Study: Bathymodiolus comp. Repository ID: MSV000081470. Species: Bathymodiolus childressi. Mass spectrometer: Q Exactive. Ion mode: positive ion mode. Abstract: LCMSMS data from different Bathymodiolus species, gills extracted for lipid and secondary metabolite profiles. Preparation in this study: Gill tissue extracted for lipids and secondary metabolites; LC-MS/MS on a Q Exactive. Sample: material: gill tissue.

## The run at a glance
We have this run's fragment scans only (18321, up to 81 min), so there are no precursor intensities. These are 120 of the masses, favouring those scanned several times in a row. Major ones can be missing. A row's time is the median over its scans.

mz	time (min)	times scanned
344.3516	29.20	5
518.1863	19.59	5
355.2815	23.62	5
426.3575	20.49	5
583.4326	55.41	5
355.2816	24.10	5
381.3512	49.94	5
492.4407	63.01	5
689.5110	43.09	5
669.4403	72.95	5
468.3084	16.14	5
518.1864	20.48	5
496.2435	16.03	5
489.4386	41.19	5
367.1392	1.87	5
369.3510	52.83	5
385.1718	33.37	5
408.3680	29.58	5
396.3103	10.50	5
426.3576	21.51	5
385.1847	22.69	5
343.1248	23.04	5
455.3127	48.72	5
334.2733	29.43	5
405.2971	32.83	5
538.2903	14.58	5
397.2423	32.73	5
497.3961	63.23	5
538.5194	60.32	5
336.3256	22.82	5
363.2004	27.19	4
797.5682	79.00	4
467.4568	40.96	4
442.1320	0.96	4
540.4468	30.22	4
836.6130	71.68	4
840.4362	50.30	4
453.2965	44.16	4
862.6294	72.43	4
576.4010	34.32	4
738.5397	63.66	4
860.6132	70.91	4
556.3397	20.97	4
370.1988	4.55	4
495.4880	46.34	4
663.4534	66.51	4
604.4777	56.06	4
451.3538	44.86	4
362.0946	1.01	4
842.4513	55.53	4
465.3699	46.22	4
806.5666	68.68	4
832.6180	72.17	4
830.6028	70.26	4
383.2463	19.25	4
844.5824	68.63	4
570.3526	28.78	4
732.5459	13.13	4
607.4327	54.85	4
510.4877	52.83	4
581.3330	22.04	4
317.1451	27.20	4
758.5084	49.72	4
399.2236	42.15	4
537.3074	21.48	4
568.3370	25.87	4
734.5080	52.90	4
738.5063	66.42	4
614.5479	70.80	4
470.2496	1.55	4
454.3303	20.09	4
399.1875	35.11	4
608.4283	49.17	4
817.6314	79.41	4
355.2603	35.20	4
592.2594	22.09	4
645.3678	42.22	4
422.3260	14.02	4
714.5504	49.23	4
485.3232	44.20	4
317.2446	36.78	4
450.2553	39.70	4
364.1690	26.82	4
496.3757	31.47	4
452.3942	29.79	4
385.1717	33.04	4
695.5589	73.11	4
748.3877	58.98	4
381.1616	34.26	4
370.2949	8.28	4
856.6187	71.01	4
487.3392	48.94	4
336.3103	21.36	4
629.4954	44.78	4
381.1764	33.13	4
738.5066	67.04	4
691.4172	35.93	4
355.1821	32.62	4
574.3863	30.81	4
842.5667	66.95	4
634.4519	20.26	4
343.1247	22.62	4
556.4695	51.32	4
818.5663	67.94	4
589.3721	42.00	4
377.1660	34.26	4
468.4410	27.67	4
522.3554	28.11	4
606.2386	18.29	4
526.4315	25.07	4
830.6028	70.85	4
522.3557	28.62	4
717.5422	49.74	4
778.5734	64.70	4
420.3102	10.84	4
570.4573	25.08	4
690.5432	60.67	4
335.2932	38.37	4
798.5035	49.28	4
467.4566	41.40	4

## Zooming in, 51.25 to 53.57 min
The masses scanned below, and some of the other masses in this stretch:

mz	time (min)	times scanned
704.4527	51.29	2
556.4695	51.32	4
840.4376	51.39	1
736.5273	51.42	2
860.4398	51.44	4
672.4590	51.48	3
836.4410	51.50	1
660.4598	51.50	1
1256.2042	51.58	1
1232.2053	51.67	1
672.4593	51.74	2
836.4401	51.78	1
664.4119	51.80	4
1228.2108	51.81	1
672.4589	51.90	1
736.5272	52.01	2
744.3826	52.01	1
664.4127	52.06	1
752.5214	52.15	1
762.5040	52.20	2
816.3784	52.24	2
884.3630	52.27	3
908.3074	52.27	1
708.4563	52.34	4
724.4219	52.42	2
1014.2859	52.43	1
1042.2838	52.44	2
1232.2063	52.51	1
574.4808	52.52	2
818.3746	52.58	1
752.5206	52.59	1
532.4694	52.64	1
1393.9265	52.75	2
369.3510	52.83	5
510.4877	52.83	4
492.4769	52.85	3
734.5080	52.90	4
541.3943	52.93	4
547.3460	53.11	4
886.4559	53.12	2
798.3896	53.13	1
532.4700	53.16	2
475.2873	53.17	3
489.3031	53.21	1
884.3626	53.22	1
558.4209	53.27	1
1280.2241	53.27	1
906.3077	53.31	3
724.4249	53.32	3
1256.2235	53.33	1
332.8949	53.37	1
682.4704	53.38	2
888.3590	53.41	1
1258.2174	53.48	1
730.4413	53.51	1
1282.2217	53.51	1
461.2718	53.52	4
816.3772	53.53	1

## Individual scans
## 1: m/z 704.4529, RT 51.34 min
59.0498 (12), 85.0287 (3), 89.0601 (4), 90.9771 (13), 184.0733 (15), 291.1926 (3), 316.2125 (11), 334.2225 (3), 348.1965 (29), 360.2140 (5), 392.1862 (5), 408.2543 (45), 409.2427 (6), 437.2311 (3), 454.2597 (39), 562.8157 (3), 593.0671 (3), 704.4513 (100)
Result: By mass alone: 89.0601 C4H9O2+, 85.0287 C4H5O2+, 59.0498 C3H7O+.

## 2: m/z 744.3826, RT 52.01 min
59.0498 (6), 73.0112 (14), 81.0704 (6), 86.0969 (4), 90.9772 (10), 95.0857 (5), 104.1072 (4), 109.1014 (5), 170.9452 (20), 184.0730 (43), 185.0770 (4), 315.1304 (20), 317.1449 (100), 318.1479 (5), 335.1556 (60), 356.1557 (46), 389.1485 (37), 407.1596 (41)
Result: By mass alone: 109.1014 C8H13+, 95.0857 C7H11+, 81.0704 C6H9+, 59.0498 C3H7O+.

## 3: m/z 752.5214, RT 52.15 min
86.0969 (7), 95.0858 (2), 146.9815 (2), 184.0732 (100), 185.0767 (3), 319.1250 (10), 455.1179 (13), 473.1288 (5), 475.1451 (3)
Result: [M+H]+ of PC 34:5, C42H74NO8P. Confidence 0.95.
Assigned peaks:
  184.0732 = C5H15NO4P+
  86.0969 = C5H12N+

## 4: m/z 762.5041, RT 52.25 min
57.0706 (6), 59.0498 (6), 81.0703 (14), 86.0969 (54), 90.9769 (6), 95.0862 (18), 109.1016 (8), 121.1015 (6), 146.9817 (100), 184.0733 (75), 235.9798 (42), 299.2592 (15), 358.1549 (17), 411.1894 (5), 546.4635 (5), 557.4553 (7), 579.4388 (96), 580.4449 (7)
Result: C41H74NNaO8P+; most likely C41H74NO8P as [M+Na]+. No structure assigned. Confidence 0.93. Class: Glycerophospholipids.
Assigned peaks:
  557.4553 = C34H62NaO4+
  358.1549 = C18H26NNaO3P+
  299.2592 = C18H35O3+
  146.9817 = C2H5NaO4P+
  121.1015 = C9H13+
  109.1016 = C8H13+
  95.0862 = C7H11+
  86.0969 = C5H12N+
  81.0703 = C6H9+
  59.0498 = C3H7O+
  57.0706 = C4H9+

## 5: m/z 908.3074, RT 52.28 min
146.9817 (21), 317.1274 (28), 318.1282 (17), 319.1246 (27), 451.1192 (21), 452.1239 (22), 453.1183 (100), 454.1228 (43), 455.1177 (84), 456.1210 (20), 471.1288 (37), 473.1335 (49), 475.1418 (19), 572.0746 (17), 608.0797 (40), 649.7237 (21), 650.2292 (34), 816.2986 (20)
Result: Unknown.

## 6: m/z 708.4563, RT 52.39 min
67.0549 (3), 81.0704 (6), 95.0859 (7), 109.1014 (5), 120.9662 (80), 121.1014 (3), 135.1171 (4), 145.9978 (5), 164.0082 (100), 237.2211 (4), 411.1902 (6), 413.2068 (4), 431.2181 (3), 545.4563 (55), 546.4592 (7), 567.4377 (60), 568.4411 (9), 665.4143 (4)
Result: C37H68NNaO8P+; most likely C37H68NO8P as [M+Na]+. No structure assigned. Confidence 0.95. Class: Glycerophospholipids.
Assigned peaks:
  164.0082 = C2H8NNaO4P+
  145.9978 = C2H6NNaO3P+
  109.1014 = C8H13+
  95.0859 = C7H11+
  81.0704 = C6H9+

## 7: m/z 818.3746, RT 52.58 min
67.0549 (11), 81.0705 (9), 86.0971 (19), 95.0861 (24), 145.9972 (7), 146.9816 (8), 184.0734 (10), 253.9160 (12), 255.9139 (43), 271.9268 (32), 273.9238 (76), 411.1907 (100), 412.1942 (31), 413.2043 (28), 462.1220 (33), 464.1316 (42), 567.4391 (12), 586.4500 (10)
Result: By mass alone: 95.0861 C7H11+, 86.0971 C5H12N+, 81.0705 C6H9+, 67.0549 C5H7+.

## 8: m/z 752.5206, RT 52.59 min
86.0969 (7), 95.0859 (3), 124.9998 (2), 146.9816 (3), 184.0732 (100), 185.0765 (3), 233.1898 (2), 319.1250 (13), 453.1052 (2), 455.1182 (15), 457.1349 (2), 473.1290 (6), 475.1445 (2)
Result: [M+H]+ of PC 34:5, C42H74NO8P. Confidence 0.94.
Assigned peaks:
  184.0732 = C5H15NO4P+
  86.0969 = C5H12N+

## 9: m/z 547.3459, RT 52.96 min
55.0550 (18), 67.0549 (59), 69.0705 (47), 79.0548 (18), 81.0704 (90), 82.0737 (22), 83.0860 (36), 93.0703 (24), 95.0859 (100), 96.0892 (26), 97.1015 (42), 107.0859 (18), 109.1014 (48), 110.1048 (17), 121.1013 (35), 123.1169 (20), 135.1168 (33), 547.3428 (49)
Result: By mass alone: 135.1168 C10H15+, 123.1169 C9H15+, 121.1013 C9H13+, 109.1014 C8H13+, 107.0859 C8H11+, 97.1015 C7H13+, 95.0859 C7H11+, 93.0703 C7H9+, 83.0860 C6H11+, 81.0704 C6H9+, 79.0548 C6H7+, 69.0705 C5H9+, 67.0549 C5H7+, 55.0550 C4H7+. Candidate ion formulas, none certain: C28H51O10+ 0.16.

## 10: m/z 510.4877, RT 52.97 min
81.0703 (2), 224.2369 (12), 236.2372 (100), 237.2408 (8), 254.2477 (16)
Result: Probably Cer 32:1;O2, C32H63NO3, as [M+H]+. Confidence 0.84.
Assigned peaks:
  254.2477 = C16H32NO+
  236.2372 = C16H30N+

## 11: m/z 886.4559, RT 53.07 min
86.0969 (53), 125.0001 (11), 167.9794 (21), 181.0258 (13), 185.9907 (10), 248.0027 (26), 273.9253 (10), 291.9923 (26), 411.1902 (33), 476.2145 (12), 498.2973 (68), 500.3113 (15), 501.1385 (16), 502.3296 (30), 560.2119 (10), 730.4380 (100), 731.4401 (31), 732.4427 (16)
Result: By mass alone: 86.0969 C5H12N+.

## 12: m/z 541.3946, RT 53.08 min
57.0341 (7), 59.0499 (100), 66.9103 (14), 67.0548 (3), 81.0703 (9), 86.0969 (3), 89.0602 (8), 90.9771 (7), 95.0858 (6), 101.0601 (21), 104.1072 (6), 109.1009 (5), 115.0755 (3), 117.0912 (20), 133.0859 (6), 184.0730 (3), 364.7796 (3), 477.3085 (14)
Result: Likely PPG (9), CC(O)COC(C)COC(C)COC(C)COC(C)COC(C)COC(C)COC(C)COC(C)CO (C27H56O10, [M+H]+). Confidence 0.70. Class: Organooxygen compounds.
Assigned peaks:
  133.0859 = C6H13O3+
  117.0912 = C6H13O2+
  109.1009 = C8H13+
  101.0601 = C5H9O2+
  95.0858 = C7H11+
  89.0602 = C4H9O2+
  81.0703 = C6H9+
  59.0499 = C3H7O+
  57.0341 = C3H5O+
Candidates for C27H56O10 [M+H]+, with the chance of each:
  PPG (9), CC(O)COC(C)COC(C)COC(C)COC(C)COC(C)COC(C)COC(C)COC(C)CO: 0.70
  not listed: 0.30

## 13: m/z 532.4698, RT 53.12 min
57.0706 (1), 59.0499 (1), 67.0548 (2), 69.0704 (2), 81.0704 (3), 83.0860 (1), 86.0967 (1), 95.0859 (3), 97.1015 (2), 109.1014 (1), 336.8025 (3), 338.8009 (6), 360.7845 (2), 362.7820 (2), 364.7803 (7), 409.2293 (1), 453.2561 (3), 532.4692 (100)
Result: Composition C32H63NNaO3+; not identified further. This ion alone may not settle the call.

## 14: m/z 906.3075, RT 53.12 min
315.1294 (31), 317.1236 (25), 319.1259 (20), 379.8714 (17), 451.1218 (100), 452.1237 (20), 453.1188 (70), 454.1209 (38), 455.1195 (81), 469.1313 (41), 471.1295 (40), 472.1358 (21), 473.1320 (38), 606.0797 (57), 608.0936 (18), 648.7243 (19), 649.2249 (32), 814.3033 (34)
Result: No confident match or formula.

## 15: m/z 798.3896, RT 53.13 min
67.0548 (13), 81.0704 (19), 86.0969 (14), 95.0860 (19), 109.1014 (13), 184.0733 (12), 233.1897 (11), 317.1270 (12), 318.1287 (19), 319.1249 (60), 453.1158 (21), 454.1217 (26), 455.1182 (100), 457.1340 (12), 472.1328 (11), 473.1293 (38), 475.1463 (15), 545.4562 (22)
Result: By mass alone: 109.1014 C8H13+, 95.0860 C7H11+, 86.0969 C5H12N+, 81.0704 C6H9+, 67.0548 C5H7+.

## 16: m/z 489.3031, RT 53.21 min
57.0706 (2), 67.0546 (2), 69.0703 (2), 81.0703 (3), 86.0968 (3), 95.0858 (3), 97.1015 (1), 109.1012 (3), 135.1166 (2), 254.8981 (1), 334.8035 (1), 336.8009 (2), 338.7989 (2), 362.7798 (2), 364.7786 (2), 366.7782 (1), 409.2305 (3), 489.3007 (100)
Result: By mass alone: 109.1012 C8H13+, 97.1015 C7H13+, 95.0858 C7H11+, 86.0968 C5H12N+, 81.0703 C6H9+, 69.0703 C5H9+, 67.0546 C5H7+, 57.0706 C4H9+.

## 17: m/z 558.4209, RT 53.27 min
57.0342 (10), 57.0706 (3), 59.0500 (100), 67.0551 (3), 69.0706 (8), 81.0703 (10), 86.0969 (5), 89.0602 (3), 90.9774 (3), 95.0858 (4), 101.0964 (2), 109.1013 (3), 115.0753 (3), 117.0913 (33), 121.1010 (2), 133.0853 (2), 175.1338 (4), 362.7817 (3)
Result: [M+NH4]+ of C27H56O10; best candidate, uncertain: PPG (9), CC(O)COC(C)COC(C)COC(C)COC(C)COC(C)COC(C)COC(C)COC(C)CO. Confidence 0.57. Class: Organooxygen compounds.
Assigned peaks:
  117.0913 = C6H13O2+
  81.0703 = C6H9+
  69.0706 = C5H9+
  59.0500 = C3H7O+
  57.0342 = C3H5O+
Candidates for C27H56O10 [M+NH4]+, with the chance of each:
  PPG (9), CC(O)COC(C)COC(C)COC(C)COC(C)COC(C)COC(C)COC(C)COC(C)CO: 0.57
  not listed: 0.43

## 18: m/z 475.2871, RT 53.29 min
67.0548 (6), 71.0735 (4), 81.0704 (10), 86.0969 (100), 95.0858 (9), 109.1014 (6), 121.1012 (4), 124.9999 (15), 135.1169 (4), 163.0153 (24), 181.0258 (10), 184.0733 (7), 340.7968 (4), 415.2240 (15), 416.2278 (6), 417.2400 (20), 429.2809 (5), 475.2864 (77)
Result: By mass alone: 109.1014 C8H13+, 95.0858 C7H11+, 86.0969 C5H12N+, 81.0704 C6H9+, 67.0548 C5H7+.

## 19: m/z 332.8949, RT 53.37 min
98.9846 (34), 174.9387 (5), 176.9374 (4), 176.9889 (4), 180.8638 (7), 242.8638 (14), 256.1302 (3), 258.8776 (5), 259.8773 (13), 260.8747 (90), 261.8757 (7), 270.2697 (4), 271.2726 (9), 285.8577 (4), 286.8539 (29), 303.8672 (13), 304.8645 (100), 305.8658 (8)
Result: Likely inorganic or metal-containing ion. Confidence 0.80.

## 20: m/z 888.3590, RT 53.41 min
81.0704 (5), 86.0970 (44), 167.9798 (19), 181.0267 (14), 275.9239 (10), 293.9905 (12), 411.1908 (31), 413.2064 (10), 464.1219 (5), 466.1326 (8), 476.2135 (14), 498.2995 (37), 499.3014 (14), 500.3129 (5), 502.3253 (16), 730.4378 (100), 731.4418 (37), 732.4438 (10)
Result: By mass alone: 86.0970 C5H12N+, 81.0704 C6H9+.

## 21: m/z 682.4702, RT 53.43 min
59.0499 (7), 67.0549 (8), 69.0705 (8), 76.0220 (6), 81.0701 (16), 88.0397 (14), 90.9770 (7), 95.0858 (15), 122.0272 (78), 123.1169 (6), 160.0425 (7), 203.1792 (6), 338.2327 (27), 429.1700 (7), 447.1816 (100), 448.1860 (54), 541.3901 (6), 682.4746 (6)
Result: By mass alone: 123.1169 C9H15+, 95.0858 C7H11+, 88.0397 C3H6NO2+, 81.0701 C6H9+, 69.0705 C5H9+, 67.0549 C5H7+.

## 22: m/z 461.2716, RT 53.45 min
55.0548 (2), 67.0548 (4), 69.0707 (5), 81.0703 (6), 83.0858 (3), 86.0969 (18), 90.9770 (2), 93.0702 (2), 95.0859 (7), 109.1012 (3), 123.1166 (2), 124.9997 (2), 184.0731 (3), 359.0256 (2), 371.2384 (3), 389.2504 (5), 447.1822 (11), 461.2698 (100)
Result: By mass alone: 123.1166 C9H15+, 109.1012 C8H13+, 95.0859 C7H11+, 93.0702 C7H9+, 86.0969 C5H12N+, 83.0858 C6H11+, 81.0703 C6H9+, 67.0548 C5H7+, 55.0548 C4H7+.

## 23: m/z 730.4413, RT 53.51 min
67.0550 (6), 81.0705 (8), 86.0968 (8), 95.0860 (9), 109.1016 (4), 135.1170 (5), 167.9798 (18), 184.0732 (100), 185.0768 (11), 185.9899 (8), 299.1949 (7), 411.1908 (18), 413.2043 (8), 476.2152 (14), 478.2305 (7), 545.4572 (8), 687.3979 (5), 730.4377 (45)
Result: The ion is best explained as C41H65NO8P+.
Assigned peaks:
  730.4377 = precursor
  545.4572 = C35H61O4+
  184.0732 = C5H15NO4P+
  135.1170 = C10H15+
  109.1016 = C8H13+
  95.0860 = C7H11+
  86.0968 = C5H12N+
  81.0705 = C6H9+
  67.0550 = C5H7+

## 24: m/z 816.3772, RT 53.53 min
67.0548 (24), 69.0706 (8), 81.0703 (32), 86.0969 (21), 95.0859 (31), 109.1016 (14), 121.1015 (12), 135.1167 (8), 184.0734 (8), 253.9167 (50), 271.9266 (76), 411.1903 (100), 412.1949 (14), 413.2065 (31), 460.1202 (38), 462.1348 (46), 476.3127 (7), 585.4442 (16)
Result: By mass alone: 135.1167 C10H15+, 121.1015 C9H13+, 109.1016 C8H13+, 95.0859 C7H11+, 86.0969 C5H12N+, 81.0703 C6H9+, 69.0706 C5H9+, 67.0548 C5H7+.

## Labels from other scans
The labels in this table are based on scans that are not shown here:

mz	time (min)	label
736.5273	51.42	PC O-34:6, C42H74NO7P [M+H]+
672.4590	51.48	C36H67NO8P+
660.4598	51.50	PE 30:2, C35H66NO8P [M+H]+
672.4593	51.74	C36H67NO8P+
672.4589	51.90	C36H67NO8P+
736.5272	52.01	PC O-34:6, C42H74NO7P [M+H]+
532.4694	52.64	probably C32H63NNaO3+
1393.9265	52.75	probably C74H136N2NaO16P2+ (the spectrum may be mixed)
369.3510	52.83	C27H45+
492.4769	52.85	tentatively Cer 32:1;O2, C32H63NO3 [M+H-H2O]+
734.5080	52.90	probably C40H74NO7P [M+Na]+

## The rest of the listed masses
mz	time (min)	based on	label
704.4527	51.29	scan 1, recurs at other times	no label (perhaps background, or a peak's tail)
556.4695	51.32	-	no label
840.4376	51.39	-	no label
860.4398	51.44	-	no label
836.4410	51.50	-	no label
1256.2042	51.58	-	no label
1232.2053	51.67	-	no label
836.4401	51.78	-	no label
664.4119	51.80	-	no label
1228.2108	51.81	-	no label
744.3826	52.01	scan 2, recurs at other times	no label (perhaps background, or a peak's tail)
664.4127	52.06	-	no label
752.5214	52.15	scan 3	PC 34:5, C42H74NO8P [M+H]+
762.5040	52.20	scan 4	probably C41H74NO8P [M+Na]+
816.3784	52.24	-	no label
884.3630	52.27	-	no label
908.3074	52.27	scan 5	no label
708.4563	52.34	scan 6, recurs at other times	probably C37H68NO8P [M+Na]+ (perhaps background, or a peak's tail)
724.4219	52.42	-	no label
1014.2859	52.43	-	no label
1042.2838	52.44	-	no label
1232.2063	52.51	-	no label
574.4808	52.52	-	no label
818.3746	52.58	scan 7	no label
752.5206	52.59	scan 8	PC 34:5, C42H74NO8P [M+H]+
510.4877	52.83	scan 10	likely Cer 32:1;O2, C32H63NO3 [M+H]+
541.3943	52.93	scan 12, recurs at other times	likely PPG (9), C27H56O10 [M+H]+, usually a lab contaminant (perhaps background, or a peak's tail)
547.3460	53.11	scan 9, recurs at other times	no label (perhaps background, or a peak's tail)
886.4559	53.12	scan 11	no label
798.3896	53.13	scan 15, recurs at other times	no label (perhaps background, or a peak's tail)
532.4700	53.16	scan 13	probably C32H63NNaO3+
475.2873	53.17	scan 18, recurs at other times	no label (perhaps background, or a peak's tail)
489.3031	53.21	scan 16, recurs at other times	no label (perhaps background, or a peak's tail)
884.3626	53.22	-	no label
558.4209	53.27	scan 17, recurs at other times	tentatively PPG (9), C27H56O10 [M+NH4]+, usually a lab contaminant (perhaps background, or a peak's tail)
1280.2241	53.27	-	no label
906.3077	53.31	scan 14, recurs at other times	no label (perhaps background, or a peak's tail)
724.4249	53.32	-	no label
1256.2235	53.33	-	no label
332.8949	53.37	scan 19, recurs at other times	probably an inorganic or metal-containing ion (perhaps background, or a peak's tail)
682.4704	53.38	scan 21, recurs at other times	no label (perhaps background, or a peak's tail)
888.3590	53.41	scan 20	no label
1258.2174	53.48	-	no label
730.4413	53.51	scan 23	C41H65NO8P+
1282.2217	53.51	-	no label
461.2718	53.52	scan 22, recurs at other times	no label (perhaps background, or a peak's tail)
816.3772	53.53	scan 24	no label